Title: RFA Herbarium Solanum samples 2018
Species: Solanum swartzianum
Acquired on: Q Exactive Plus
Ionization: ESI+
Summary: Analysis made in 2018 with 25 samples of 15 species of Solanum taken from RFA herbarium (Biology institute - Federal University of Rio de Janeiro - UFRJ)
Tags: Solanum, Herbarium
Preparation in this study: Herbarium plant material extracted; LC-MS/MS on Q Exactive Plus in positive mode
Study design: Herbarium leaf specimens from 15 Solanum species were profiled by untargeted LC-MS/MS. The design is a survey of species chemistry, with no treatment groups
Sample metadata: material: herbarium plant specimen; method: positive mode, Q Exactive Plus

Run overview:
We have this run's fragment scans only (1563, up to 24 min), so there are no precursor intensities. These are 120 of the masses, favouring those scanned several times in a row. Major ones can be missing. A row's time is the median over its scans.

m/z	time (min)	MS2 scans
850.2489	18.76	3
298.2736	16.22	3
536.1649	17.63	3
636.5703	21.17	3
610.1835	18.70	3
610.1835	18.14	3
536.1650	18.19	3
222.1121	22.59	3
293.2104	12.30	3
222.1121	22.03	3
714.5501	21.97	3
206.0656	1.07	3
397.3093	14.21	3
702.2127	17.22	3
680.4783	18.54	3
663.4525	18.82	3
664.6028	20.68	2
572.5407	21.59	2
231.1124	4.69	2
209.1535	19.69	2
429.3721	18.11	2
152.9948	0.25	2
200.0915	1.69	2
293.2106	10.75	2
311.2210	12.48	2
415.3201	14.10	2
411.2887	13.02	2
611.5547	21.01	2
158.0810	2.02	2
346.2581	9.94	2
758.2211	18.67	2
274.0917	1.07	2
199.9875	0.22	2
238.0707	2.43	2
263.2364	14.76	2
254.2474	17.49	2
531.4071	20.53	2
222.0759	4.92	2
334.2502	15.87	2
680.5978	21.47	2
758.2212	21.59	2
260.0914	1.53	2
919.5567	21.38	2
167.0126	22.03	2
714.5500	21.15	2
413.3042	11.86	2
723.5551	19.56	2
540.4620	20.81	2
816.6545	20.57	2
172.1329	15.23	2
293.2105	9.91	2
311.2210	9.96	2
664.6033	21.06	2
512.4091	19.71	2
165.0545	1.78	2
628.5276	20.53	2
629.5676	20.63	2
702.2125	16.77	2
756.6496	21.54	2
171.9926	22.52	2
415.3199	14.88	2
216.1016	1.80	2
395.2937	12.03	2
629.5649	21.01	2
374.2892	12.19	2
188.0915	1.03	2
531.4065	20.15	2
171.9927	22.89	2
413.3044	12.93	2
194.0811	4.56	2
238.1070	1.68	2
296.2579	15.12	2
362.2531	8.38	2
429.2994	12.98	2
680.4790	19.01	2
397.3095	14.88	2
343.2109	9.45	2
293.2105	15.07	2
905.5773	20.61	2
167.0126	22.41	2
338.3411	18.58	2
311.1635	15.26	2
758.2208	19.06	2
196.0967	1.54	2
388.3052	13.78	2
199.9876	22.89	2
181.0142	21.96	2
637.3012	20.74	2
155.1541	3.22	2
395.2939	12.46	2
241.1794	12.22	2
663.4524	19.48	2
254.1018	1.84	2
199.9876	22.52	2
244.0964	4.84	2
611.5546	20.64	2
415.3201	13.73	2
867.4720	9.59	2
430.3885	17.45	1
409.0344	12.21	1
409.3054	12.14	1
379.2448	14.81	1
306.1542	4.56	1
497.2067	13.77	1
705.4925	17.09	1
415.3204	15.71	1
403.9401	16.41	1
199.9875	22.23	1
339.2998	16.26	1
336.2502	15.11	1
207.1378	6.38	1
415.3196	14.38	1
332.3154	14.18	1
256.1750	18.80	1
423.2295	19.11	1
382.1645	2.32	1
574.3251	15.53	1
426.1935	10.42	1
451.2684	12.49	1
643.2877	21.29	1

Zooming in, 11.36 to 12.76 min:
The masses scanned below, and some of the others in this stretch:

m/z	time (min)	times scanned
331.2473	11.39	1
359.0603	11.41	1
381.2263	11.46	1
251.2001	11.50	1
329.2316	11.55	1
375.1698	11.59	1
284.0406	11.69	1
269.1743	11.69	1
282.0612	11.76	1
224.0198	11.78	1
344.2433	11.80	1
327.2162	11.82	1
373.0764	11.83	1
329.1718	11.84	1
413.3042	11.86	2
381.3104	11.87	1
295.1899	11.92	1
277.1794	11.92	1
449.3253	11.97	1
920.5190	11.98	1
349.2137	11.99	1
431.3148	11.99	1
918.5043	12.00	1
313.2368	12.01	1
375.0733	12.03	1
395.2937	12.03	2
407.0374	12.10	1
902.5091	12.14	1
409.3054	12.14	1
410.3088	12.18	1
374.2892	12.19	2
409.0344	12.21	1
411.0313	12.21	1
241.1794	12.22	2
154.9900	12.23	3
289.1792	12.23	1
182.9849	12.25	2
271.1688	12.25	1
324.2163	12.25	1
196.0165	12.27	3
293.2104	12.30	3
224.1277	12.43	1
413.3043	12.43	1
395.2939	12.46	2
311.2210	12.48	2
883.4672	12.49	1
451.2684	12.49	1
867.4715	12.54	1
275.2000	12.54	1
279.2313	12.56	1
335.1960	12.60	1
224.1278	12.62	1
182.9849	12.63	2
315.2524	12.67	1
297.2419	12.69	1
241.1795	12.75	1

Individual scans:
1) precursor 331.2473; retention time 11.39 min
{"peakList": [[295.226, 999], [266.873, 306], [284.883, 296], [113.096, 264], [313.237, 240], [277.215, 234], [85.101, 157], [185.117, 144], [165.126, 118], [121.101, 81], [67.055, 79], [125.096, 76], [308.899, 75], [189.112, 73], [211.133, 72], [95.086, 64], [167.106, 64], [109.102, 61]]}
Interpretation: Ion C18H35O5+, likely [M+H]+ of C18H34O5; structure open.
Annotated peaks:
m/z 313.237 C18H33O4+ (loss of H2O)
m/z 295.226 C18H31O3+ (loss of 2 H2O)
m/z 189.112 C9H17O4+
m/z 185.117 C10H17O3+
m/z 167.106 C10H15O2+
m/z 165.126 C11H17O+
m/z 125.096 C8H13O+
m/z 121.101 C9H13+
m/z 113.096 C7H13O+
m/z 109.102 C8H13+
m/z 95.086 C7H11+
m/z 85.101 C6H13+
m/z 67.055 C5H7+

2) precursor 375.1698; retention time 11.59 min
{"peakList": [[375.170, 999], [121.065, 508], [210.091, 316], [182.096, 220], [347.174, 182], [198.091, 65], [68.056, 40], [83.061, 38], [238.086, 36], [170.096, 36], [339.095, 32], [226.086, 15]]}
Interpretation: Tentative composition C23H23N2O3+.
Annotated peaks:
m/z 375.170 C23H23N2O3+ precursor
m/z 347.174 C22H23N2O2+ (loss of CO)
m/z 238.086 C15H12NO2+
m/z 210.091 C14H12NO+
m/z 198.091 C13H12NO+
m/z 182.096 C13H12N+
m/z 170.096 C12H12N+
m/z 121.065 C8H9O+
m/z 83.061 C4H7N2+

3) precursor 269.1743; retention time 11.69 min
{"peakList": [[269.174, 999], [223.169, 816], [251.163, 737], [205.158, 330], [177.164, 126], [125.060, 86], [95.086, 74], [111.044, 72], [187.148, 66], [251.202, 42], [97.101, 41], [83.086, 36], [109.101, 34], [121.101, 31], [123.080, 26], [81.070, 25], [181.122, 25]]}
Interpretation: Ion C15H25O4+, likely [M+H]+ of C15H24O4; structure open.
Annotated peaks:
m/z 269.174 C15H25O4+ precursor
m/z 251.163 C15H23O3+ (loss of H2O)
m/z 223.169 C14H23O2+ (loss of CH2O2)
m/z 205.158 C14H21O+ (loss of CH2O2 + H2O)
m/z 187.148 C14H19+
m/z 177.164 C13H21+ (loss of C2H4O4)
m/z 125.060 C7H9O2+
m/z 111.044 C6H7O2+
m/z 109.101 C8H13+
m/z 97.101 C7H13+
m/z 95.086 C7H11+
m/z 83.086 C6H11+

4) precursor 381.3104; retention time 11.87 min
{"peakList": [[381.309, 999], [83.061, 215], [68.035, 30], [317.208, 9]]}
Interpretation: Tentative composition C22H41N2O3+.
Annotated peaks:
m/z 381.309 C22H41N2O3+ precursor
m/z 83.061 C4H7N2+

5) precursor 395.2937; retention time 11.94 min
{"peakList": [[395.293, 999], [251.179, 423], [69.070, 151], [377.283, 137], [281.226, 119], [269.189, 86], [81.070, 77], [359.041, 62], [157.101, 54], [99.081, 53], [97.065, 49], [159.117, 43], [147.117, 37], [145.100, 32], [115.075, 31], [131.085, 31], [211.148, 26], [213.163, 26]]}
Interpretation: Composition C27H39O2+; not identified further.
Annotated peaks:
m/z 395.293 C27H39O2+ precursor
m/z 377.283 C27H37O+ (loss of H2O)
m/z 281.226 C21H29+
m/z 269.189 C19H25O+
m/z 251.179 C19H23+
m/z 213.163 C16H21+
m/z 211.148 C16H19+
m/z 159.117 C12H15+
m/z 157.101 C12H13+
m/z 147.117 C11H15+
m/z 145.100 C11H13+
m/z 131.085 C10H11+
m/z 115.075 C6H11O2+
m/z 99.081 C6H11O+
m/z 97.065 C6H9O+
m/z 81.070 C6H9+
m/z 69.070 C5H9+

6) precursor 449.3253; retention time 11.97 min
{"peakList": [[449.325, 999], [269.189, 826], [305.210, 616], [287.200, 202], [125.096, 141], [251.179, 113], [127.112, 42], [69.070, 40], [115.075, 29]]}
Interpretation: Composition C27H45O5+; not identified further. May be an in-source fragment.
Annotated peaks:
m/z 449.325 C27H45O5+ precursor
m/z 305.210 C19H29O3+
m/z 287.200 C19H27O2+
m/z 127.112 C8H15O+
m/z 125.096 C8H13O+
m/z 69.070 C5H9+

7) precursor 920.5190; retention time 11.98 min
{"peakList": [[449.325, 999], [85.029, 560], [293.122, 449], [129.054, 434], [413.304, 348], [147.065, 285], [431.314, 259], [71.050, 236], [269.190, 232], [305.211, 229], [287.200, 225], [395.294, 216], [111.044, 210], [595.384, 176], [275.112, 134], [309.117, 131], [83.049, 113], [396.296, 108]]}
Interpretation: Ion C45H78NO18+, likely [M+NH4]+ of C45H74O18; structure open.
Annotated peaks:
m/z 595.384 C33H55O9+
m/z 449.325 C27H45O5+
m/z 431.314 C27H43O4+
m/z 413.304 C27H41O3+
m/z 395.294 C27H39O2+
m/z 309.117 C12H21O9+
m/z 305.211 C19H29O3+
m/z 293.122 C12H21O8+
m/z 287.200 C19H27O2+
m/z 275.112 C12H19O7+
m/z 269.190 C19H25O+
m/z 147.065 C6H11O4+
m/z 129.054 C6H9O3+
m/z 111.044 C6H7O2+
m/z 85.029 C4H5O2+
m/z 83.049 C5H7O+
m/z 71.050 C4H7O+

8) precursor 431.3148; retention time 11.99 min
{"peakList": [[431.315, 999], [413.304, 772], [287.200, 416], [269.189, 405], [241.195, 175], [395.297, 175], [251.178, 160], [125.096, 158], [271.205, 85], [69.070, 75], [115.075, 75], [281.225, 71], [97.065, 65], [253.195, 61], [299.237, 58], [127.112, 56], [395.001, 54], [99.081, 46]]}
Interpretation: Composition C27H43O4+; not identified further. May be an in-source fragment.
Annotated peaks:
m/z 431.315 C27H43O4+ precursor
m/z 413.304 C27H41O3+ (loss of H2O)
m/z 299.237 C21H31O+
m/z 287.200 C19H27O2+
m/z 271.205 C19H27O+
m/z 269.189 C19H25O+
m/z 253.195 C19H25+
m/z 241.195 C18H25+
m/z 127.112 C8H15O+
m/z 125.096 C8H13O+
m/z 115.075 C6H11O2+
m/z 99.081 C6H11O+
m/z 97.065 C6H9O+
m/z 69.070 C5H9+

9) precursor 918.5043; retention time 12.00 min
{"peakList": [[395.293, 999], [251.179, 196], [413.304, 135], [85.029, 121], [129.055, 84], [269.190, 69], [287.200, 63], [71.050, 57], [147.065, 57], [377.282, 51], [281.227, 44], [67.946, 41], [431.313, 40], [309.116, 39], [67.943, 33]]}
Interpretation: Ion C45H76NO18+, likely [M+NH4]+ of C45H72O18; structure open.
Ranked candidates for C45H72O18 [M+NH4]+:
17-hydroxygracillin, CC1CCC2(OC1)OC1CC3C4CC=C5CC(OC6OC(CO)C(O)C(OC7OC(CO)C(O)C(O)C7O)C6OC6OC(C)C(O)C(O)C6O)CCC5(C)C4CCC3(C)C1(O)C2C (0.09)
CC1CCC2(OC1)OC1CC3C4CC=C5CC(OC6OC(C)C(O)C(O)C6OC6OC(CO)C(O)C(OC7OC(CO)C(O)C(O)C7O)C6O)CCC5(C)C4CCC3(C)C1(O)C2C (0.09)
CC1CCC2(OC1)OC1CC3C4CC=C5CC(OC6OC(CO)C(OC7OC(CO)C(O)C(O)C7O)C(O)C6OC6OC(C)C(O)C(O)C6O)CCC5(C)C4CCC3(C)C1(O)C2C (0.06)
CC(CCC1(O)OC2CC3C4=CC=C5CC(OC6OC(CO)C(O)C(O)C6OC6OC(C)C(O)C(O)C6O)CCC5(C)C4CCC3(C)C2C1C)COC1OC(CO)C(O)C(O)C1O (0.05)
other (0.71)
Annotated peaks:
m/z 413.304 C27H41O3+
m/z 395.293 C27H39O2+
m/z 287.200 C19H27O2+
m/z 269.190 C19H25O+
m/z 251.179 C19H23+
m/z 147.065 C6H11O4+
m/z 129.055 C6H9O3+
m/z 85.029 C4H5O2+
m/z 71.050 C4H7O+

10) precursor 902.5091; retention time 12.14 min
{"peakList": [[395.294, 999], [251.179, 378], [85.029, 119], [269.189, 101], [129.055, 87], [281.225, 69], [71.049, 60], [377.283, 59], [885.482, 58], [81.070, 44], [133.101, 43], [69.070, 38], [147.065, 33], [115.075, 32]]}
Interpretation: Ion C45H76NO17+, likely [M+NH4]+ of C45H72O17; structure open.
Ranked candidates for C45H72O17 [M+NH4]+:
CC1CCC(C(C)C2CCC3C4=CC(=O)C5CC(OC6OC(CO)C(O)C(O)C6OC6OC(C)C(O)C(O)C6O)CCC5(C)C4CCC32C)OC1OC1OC(C)C(O)C(O)C1O (0.21)
CC1CCC(C(C)C2CCC3C4=CC(=O)C5CC(OC6OC(CO)C(OC7OC(C)C(O)C(O)C7O)C(O)C6O)CCC5(C)C4CCC32C)OC1OC1OC(C)C(O)C(O)C1O (0.08)
CC1CCC2(OC1)OC1CC3C4CC=C5CC(OC6OC(CO)C(O)C(OC7OC(C)C(O)C(O)C7OC7OC(C)C(O)C(O)C7O)C6O)CCC5(C)C4CCC3(C)C1(O)C2C (0.05)
CC1CCC2(OC1)OC1CC3C4CC=C5CC(OC6OC(C)C(OC7OC(C)C(OC8C(O)OC(CO)C(O)C8O)C(O)C7O)C(O)C6O)CCC5(C)C4CCC3(C)C1(O)C2C (0.05)
CC1CCC2(OC1)OC1CC3C4C(O)C=C5CC(OC6OC(CO)C(OC7OC(C)C(O)C(O)C7O)C(O)C6OC6OC(C)C(O)C(O)C6O)CCC5(C)C4CCC3(C)C1C2C (0.04)
other (0.57)
Annotated peaks:
m/z 885.482 C45H73O17+ (loss of NH3)
m/z 395.294 C27H39O2+
m/z 377.283 C27H37O+
m/z 281.225 C21H29+
m/z 269.189 C19H25O+
m/z 251.179 C19H23+
m/z 133.101 C10H13+
m/z 129.055 C6H9O3+
m/z 85.029 C4H5O2+
m/z 81.070 C6H9+
m/z 71.049 C4H7O+

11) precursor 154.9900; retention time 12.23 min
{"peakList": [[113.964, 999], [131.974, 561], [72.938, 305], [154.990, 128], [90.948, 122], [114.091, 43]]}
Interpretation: Likely inorganic or metal-containing ion.

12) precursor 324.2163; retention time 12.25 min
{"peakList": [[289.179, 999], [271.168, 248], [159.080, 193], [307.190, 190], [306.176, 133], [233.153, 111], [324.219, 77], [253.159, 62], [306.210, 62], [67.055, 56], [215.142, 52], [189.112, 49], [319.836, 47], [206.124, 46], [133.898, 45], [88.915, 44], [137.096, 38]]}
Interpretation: Composition C18H30NO4+; not identified further.
Annotated peaks:
m/z 324.219 C18H30NO4+ precursor
m/z 307.190 C18H27O4+ (loss of NH3)
m/z 289.179 C18H25O3+ (loss of H2O + NH3)
m/z 271.168 C18H23O2+ (loss of 2 H2O + NH3)
m/z 253.159 C18H21O+
m/z 233.153 C15H21O2+ (loss of C3H9NO2)
m/z 215.142 C15H19O+
m/z 189.112 C9H17O4+
m/z 159.080 C11H11O+
m/z 67.055 C5H7+

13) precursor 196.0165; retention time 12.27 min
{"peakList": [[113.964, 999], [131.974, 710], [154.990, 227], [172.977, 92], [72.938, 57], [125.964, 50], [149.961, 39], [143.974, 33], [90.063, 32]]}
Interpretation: Likely inorganic or metal-containing ion.

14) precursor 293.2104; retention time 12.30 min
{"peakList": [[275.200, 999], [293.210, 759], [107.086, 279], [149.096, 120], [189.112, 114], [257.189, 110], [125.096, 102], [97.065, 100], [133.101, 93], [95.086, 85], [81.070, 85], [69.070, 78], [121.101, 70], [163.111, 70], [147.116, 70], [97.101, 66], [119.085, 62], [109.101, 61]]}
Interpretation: Composition C18H29O3+; not identified further.
Annotated peaks:
m/z 293.210 C18H29O3+ precursor
m/z 275.200 C18H27O2+ (loss of H2O)
m/z 257.189 C18H25O+ (loss of 2 H2O)
m/z 163.111 C11H15O+
m/z 149.096 C10H13O+
m/z 147.116 C11H15+
m/z 133.101 C10H13+
m/z 125.096 C8H13O+
m/z 121.101 C9H13+
m/z 119.085 C9H11+
m/z 109.101 C8H13+
m/z 107.086 C8H11+
m/z 97.101 C7H13+
m/z 97.065 C6H9O+
m/z 95.086 C7H11+
m/z 81.070 C6H9+
m/z 69.070 C5H9+

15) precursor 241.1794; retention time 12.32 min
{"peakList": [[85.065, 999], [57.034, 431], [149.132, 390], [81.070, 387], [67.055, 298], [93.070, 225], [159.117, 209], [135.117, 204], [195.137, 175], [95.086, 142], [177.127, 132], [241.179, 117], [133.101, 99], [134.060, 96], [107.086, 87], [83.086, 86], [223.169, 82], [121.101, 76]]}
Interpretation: A weak lead: FA 12:2;O ethyl ester, C14H24O3, [M+H]+.
Annotated peaks:
m/z 241.179 C14H25O3+ precursor
m/z 223.169 C14H23O2+ (loss of H2O)
m/z 195.137 C12H19O2+ (loss of C2H6O)
m/z 177.127 C12H17O+
m/z 159.117 C12H15+
m/z 149.132 C11H17+ (loss of C3H8O3)
m/z 135.117 C10H15+
m/z 121.101 C9H13+
m/z 107.086 C8H11+
m/z 95.086 C7H11+
m/z 93.070 C7H9+
m/z 85.065 C5H9O+
m/z 83.086 C6H11+
m/z 81.070 C6H9+
m/z 67.055 C5H7+
m/z 57.034 C3H5O+

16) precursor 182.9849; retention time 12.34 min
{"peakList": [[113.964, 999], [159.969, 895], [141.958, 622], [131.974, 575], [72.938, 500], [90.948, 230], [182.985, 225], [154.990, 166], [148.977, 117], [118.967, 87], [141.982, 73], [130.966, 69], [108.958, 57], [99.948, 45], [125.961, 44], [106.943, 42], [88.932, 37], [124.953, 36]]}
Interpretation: Likely inorganic or metal-containing ion.

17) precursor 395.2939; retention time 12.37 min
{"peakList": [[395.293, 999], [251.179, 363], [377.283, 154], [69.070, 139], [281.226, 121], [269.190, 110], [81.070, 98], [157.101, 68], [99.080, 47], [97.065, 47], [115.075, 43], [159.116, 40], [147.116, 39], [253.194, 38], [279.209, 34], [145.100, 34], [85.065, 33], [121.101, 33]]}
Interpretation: Composition C27H39O2+; not identified further.
Annotated peaks:
m/z 395.293 C27H39O2+ precursor
m/z 377.283 C27H37O+ (loss of H2O)
m/z 281.226 C21H29+
m/z 269.190 C19H25O+
m/z 253.194 C19H25+
m/z 251.179 C19H23+
m/z 159.116 C12H15+
m/z 157.101 C12H13+
m/z 147.116 C11H15+
m/z 145.100 C11H13+
m/z 121.101 C9H13+
m/z 115.075 C6H11O2+
m/z 99.080 C6H11O+
m/z 97.065 C6H9O+
m/z 85.065 C5H9O+
m/z 81.070 C6H9+
m/z 69.070 C5H9+

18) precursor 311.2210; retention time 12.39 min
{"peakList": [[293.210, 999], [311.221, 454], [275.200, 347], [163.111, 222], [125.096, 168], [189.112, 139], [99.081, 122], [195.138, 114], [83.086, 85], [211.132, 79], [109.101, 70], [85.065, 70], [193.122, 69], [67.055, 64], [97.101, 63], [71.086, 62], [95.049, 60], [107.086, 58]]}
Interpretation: Ion C18H31O4+, likely [M+H]+ of C18H30O4; structure open.
Annotated peaks:
m/z 311.221 C18H31O4+ precursor
m/z 293.210 C18H29O3+ (loss of H2O)
m/z 275.200 C18H27O2+ (loss of 2 H2O)
m/z 211.132 C12H19O3+
m/z 195.138 C12H19O2+
m/z 193.122 C12H17O2+
m/z 189.112 C9H17O4+
m/z 163.111 C11H15O+
m/z 125.096 C8H13O+
m/z 109.101 C8H13+
m/z 107.086 C8H11+
m/z 99.081 C6H11O+
m/z 97.101 C7H13+
m/z 95.049 C6H7O+
m/z 85.065 C5H9O+
m/z 83.086 C6H11+
m/z 71.086 C5H11+
m/z 67.055 C5H7+

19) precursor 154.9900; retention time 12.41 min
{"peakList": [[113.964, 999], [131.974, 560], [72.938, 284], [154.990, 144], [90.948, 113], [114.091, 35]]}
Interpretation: Likely inorganic or metal-containing ion.

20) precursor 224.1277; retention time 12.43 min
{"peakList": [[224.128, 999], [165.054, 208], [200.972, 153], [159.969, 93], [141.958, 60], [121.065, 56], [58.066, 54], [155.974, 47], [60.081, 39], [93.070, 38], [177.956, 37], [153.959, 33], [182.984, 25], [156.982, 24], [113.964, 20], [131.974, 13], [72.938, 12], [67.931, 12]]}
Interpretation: Tentative composition C12H18NO3+.

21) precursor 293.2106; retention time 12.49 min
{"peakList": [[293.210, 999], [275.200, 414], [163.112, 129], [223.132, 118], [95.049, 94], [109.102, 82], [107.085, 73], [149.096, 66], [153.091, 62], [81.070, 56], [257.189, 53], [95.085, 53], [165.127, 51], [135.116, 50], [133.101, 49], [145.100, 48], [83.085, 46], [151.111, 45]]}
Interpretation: Composition C18H29O3+; not identified further.
Annotated peaks:
m/z 293.210 C18H29O3+ precursor
m/z 275.200 C18H27O2+ (loss of H2O)
m/z 257.189 C18H25O+ (loss of 2 H2O)
m/z 223.132 C13H19O3+ (loss of C5H10)
m/z 165.127 C11H17O+
m/z 163.112 C11H15O+
m/z 153.091 C9H13O2+
m/z 151.111 C10H15O+
m/z 149.096 C10H13O+
m/z 145.100 C11H13+
m/z 135.116 C10H15+
m/z 133.101 C10H13+
m/z 109.102 C8H13+
m/z 107.085 C8H11+
m/z 95.085 C7H11+
m/z 95.049 C6H7O+
m/z 83.085 C6H11+
m/z 81.070 C6H9+

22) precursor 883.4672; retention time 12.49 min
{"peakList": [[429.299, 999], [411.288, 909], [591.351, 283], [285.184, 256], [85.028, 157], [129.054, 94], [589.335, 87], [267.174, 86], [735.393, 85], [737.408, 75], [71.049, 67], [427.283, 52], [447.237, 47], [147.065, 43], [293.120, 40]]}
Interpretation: Ion C45H71O17+, likely [M+H]+ of C45H70O17; structure open. Likely class: Steroids and steroid derivatives.
Ranked candidates for C45H70O17 [M+H]+:
CC1CCC2(OC1)OC1CC3C4C(=O)C=C5CC(OC6OC(CO)C(OC7OC(C)C(O)C(O)C7O)C(O)C6OC6OC(C)C(O)C(O)C6O)CCC5(C)C4CCC3(C)C1C2C (0.13)
other (0.87)
Annotated peaks:
m/z 737.408 C39H61O13+
m/z 735.393 C39H59O13+
m/z 591.351 C33H51O9+
m/z 447.237 C25H35O7+
m/z 429.299 C27H41O4+
m/z 427.283 C27H39O4+
m/z 411.288 C27H39O3+
m/z 285.184 C19H25O2+
m/z 267.174 C19H23O+
m/z 147.065 C6H11O4+
m/z 129.054 C6H9O3+
m/z 85.028 C4H5O2+
m/z 71.049 C4H7O+

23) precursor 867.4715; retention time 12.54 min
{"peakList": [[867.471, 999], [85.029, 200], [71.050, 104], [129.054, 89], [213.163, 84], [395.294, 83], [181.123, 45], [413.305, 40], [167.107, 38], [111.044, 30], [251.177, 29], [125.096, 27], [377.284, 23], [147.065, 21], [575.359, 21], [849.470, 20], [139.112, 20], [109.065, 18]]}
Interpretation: Composition C45H71O16+; not identified further.
Annotated peaks:
m/z 867.471 C45H71O16+ precursor
m/z 575.359 C33H51O8+
m/z 413.305 C27H41O3+
m/z 395.294 C27H39O2+
m/z 377.284 C27H37O+
m/z 213.163 C16H21+
m/z 181.123 C11H17O2+
m/z 167.107 C10H15O2+
m/z 147.065 C6H11O4+
m/z 139.112 C9H15O+
m/z 129.054 C6H9O3+
m/z 125.096 C8H13O+
m/z 111.044 C6H7O2+
m/z 109.065 C7H9O+
m/z 85.029 C4H5O2+
m/z 71.050 C4H7O+

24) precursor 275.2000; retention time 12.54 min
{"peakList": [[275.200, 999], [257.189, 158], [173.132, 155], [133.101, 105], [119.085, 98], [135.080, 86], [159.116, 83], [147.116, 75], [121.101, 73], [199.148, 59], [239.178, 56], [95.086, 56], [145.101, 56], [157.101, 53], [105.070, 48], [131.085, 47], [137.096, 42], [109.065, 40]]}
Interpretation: Elutes with scan 18, and together they fit one molecule, C18H30O4, as [M+H]+ there and [M+H-2H2O]+ here. The ion is then C18H27O2+.
Annotated peaks:
m/z 275.200 C18H27O2+ precursor
m/z 257.189 C18H25O+ (loss of H2O)
m/z 239.178 C18H23+ (loss of 2 H2O)
m/z 199.148 C15H19+ (loss of C3H8O2)
m/z 173.132 C13H17+
m/z 159.116 C12H15+
m/z 157.101 C12H13+
m/z 147.116 C11H15+
m/z 145.101 C11H13+
m/z 137.096 C9H13O+
m/z 135.080 C9H11O+
m/z 133.101 C10H13+
m/z 131.085 C10H11+
m/z 121.101 C9H13+
m/z 119.085 C9H11+
m/z 109.065 C7H9O+
m/z 105.070 C8H9+
m/z 95.086 C7H11+

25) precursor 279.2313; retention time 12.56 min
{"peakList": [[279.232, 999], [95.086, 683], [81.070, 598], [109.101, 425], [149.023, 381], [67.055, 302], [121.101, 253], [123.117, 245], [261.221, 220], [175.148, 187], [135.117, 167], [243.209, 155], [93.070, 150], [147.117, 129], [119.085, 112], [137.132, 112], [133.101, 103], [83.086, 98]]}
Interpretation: Composition C18H31O2+; not identified further.
Annotated peaks:
m/z 279.232 C18H31O2+ precursor
m/z 261.221 C18H29O+ (loss of H2O)
m/z 175.148 C13H19+
m/z 147.117 C11H15+
m/z 137.132 C10H17+
m/z 135.117 C10H15+
m/z 133.101 C10H13+
m/z 123.117 C9H15+
m/z 121.101 C9H13+
m/z 119.085 C9H11+
m/z 109.101 C8H13+
m/z 95.086 C7H11+
m/z 93.070 C7H9+
m/z 83.086 C6H11+
m/z 81.070 C6H9+
m/z 67.055 C5H7+

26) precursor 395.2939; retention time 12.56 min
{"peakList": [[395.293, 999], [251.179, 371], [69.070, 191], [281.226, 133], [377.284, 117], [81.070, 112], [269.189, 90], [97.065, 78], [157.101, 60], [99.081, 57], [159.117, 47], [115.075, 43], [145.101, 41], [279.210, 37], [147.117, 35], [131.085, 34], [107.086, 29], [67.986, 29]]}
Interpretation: Composition C27H39O2+; not identified further.
Annotated peaks:
m/z 395.293 C27H39O2+ precursor
m/z 377.284 C27H37O+ (loss of H2O)
m/z 281.226 C21H29+
m/z 279.210 C21H27+
m/z 269.189 C19H25O+
m/z 251.179 C19H23+
m/z 159.117 C12H15+
m/z 157.101 C12H13+
m/z 147.117 C11H15+
m/z 145.101 C11H13+
m/z 131.085 C10H11+
m/z 115.075 C6H11O2+
m/z 107.086 C8H11+
m/z 99.081 C6H11O+
m/z 97.065 C6H9O+
m/z 81.070 C6H9+
m/z 69.070 C5H9+

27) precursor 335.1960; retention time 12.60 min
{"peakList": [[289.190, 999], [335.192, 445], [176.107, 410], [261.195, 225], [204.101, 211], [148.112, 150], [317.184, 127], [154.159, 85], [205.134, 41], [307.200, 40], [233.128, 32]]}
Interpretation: Ion C18H27N2O4+, likely [M+H]+ of C18H26N2O4; structure open. Likely class: Carboxylic acids and derivatives.
Annotated peaks:
m/z 289.190 C17H25N2O2+ (loss of CH2O2)
m/z 261.195 C16H25N2O+ (loss of C2H2O3)
m/z 205.134 C12H17N2O+
m/z 204.101 C12H14NO2+
m/z 176.107 C11H14NO+
m/z 154.159 C10H20N+
m/z 148.112 C10H14N+

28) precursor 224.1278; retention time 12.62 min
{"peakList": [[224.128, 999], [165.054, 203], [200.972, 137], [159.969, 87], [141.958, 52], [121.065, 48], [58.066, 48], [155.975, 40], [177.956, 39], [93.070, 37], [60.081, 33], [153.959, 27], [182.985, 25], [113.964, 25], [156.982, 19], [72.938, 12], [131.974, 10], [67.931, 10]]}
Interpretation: Tentative composition C12H18NO3+.

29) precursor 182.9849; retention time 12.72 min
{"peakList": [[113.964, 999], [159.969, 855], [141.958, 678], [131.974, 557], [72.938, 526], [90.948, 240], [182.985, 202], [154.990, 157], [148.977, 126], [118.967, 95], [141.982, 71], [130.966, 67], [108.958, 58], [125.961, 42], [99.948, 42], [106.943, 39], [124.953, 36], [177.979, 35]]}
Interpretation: Likely inorganic or metal-containing ion.

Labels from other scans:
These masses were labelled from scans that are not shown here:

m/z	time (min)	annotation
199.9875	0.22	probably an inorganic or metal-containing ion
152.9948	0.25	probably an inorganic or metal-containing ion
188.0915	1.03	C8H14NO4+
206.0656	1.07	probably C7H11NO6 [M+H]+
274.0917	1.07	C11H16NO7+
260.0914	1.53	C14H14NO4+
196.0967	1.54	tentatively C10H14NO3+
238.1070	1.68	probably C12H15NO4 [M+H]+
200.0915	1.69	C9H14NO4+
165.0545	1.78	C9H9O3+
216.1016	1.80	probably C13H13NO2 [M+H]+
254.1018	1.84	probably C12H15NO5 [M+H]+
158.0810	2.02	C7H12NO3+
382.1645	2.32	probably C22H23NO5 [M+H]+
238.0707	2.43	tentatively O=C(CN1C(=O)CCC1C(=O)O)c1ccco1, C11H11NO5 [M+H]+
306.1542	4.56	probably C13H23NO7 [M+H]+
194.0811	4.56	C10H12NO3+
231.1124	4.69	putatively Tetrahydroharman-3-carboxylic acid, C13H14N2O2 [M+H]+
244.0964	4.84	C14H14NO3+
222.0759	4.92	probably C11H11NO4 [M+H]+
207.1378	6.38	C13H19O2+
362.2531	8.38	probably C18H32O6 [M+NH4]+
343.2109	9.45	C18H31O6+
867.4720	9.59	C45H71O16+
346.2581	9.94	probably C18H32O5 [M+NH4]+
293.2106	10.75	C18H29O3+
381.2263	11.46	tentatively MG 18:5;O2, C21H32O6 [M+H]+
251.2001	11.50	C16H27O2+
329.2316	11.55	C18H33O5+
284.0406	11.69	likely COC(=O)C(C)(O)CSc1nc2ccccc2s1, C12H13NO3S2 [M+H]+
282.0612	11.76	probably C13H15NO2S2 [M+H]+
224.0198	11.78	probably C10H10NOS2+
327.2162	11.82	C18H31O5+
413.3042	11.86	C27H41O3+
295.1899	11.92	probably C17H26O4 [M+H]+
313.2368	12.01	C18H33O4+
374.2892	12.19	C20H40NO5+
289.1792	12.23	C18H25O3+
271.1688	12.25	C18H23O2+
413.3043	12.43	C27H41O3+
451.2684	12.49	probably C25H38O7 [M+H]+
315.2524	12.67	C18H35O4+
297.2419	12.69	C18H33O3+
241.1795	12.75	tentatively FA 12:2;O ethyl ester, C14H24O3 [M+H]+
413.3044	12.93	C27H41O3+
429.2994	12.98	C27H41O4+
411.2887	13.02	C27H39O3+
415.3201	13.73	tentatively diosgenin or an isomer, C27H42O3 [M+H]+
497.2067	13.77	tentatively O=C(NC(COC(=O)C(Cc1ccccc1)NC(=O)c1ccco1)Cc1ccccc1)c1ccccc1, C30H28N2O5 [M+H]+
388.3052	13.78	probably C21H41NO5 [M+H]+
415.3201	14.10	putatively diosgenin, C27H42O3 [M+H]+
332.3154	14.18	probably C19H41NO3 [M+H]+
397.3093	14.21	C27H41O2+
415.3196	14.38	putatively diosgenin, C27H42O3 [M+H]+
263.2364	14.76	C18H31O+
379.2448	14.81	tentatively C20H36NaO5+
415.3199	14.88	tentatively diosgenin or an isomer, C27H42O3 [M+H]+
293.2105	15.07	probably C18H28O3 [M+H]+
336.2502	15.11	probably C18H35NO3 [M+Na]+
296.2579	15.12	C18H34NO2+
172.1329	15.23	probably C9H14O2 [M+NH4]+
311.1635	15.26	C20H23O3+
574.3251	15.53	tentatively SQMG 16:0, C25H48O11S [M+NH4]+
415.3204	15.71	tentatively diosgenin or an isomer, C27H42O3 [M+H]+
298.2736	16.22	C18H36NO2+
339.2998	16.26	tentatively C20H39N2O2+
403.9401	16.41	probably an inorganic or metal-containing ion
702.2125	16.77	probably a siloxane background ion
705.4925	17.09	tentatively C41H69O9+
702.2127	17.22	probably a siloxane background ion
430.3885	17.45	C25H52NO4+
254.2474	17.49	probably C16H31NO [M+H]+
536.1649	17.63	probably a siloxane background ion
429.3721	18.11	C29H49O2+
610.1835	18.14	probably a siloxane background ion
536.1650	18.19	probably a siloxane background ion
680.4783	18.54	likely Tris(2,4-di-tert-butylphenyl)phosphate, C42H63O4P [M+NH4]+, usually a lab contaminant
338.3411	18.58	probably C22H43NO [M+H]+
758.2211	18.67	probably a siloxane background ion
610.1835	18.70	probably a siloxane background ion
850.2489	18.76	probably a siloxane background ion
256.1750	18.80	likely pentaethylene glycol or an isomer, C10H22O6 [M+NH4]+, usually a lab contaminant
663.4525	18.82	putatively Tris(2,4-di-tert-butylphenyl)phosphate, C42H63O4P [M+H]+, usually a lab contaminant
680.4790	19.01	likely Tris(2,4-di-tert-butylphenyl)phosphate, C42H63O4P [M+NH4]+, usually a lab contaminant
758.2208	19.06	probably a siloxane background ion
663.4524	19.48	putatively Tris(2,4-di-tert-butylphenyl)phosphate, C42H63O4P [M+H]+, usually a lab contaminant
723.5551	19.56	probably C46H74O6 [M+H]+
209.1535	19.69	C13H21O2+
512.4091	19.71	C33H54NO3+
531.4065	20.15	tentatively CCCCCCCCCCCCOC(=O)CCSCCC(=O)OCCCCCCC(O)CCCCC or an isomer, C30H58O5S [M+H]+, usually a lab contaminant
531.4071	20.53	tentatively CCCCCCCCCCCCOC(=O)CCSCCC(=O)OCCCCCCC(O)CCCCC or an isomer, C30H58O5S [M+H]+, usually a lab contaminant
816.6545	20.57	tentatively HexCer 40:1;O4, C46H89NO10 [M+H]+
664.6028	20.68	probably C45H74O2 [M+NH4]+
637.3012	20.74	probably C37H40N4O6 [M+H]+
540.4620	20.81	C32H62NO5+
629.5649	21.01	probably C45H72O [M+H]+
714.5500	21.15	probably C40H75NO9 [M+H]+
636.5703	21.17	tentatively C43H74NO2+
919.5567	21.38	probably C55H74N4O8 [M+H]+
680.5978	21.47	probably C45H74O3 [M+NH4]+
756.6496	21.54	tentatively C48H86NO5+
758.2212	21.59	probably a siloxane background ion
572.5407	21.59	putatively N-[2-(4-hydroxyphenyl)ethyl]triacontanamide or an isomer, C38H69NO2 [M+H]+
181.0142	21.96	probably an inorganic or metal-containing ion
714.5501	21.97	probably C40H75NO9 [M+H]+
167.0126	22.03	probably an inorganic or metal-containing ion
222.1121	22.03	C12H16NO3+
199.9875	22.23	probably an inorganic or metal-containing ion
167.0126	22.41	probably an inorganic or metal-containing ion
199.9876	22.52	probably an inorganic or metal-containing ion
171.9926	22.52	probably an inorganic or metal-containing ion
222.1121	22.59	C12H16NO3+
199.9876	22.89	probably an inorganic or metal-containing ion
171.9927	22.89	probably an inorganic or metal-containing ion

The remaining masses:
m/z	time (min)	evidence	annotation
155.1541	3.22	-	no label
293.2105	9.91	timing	probably [M+H-2H2O]+ of the molecule that gives 346.2581 (C18H32O5)
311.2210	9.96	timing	probably [M+H-H2O]+ of the molecule that gives 346.2581 (C18H32O5)
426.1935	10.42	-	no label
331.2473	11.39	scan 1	probably C18H34O5 [M+H]+
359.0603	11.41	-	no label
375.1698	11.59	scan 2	tentatively C23H23N2O3+
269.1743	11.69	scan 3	probably C15H24O4 [M+H]+
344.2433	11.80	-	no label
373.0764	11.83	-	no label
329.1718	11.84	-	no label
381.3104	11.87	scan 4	tentatively C22H41N2O3+
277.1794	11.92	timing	probably [M+H-H2O]+ of the molecule that gives 295.1899 (C17H26O4)
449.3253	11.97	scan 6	C27H45O5+
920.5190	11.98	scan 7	probably C45H74O18 [M+NH4]+
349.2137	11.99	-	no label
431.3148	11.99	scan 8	C27H43O4+
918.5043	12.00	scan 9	probably C45H72O18 [M+NH4]+
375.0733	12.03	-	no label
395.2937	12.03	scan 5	C27H39O2+
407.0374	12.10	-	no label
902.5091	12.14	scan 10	probably C45H72O17 [M+NH4]+
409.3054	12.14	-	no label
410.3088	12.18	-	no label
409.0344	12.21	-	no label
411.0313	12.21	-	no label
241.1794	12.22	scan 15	tentatively FA 12:2;O ethyl ester, C14H24O3 [M+H]+
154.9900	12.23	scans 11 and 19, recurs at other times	probably an inorganic or metal-containing ion (perhaps background, or a peak's tail)
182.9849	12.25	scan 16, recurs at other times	probably an inorganic or metal-containing ion (perhaps background, or a peak's tail)
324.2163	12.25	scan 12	C18H30NO4+
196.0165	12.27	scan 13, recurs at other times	probably an inorganic or metal-containing ion (perhaps background, or a peak's tail)
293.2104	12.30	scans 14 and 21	C18H29O3+
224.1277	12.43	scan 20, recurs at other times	tentatively C12H18NO3+ (perhaps background, or a peak's tail)
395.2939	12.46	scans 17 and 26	C27H39O2+
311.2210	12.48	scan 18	probably C18H30O4 [M+H]+
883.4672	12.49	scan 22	probably C45H70O17 [M+H]+
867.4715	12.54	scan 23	C45H71O16+
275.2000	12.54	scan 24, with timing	probably [M+H-2H2O]+ of the molecule that gives 311.2210 (C18H30O4)
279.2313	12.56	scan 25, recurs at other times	C18H31O2+ (perhaps background, or a peak's tail)
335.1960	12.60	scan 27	probably C18H26N2O4 [M+H]+
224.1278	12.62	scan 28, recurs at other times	tentatively C12H18NO3+ (perhaps background, or a peak's tail)
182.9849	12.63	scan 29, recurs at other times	probably an inorganic or metal-containing ion (perhaps background, or a peak's tail)
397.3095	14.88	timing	probably [M+H-H2O]+ of the molecule that gives 415.3199 (tentatively diosgenin or an isomer)
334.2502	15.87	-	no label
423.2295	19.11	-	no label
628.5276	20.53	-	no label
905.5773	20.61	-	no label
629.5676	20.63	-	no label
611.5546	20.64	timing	probably [M+H-2H2O]+ of the molecule that gives 664.6028 (C45H74O2)
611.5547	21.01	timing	probably [M+H-H2O]+ of the molecule that gives 629.5649 (C45H72O)
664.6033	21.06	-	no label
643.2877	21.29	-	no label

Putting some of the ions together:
- At 9.94 min, 3 masses probably come from one molecule, C18H32O5: 346.2581 [M+NH4]+, 311.2210 [M+H-H2O]+ and 293.2105 [M+H-2H2O]+.
- At 11.92 min, 2 masses probably come from one molecule, C17H26O4: 295.1899 [M+H]+ and 277.1794 [M+H-H2O]+.
- At 12.48 min, 2 masses probably come from one molecule, C18H30O4: 311.2210 [M+H]+ and 275.2000 [M+H-2H2O]+.
- At 14.88 min, 2 masses probably come from one molecule, tentatively diosgenin or an isomer (C27H42O3): 415.3199 [M+H]+ and 397.3095 [M+H-H2O]+.
- At 20.68 min, 2 masses probably come from one molecule, C45H74O2: 664.6028 [M+NH4]+ and 611.5546 [M+H-2H2O]+.
- At 21.01 min, 2 masses probably come from one molecule, C45H72O: 629.5649 [M+H]+ and 611.5547 [M+H-H2O]+.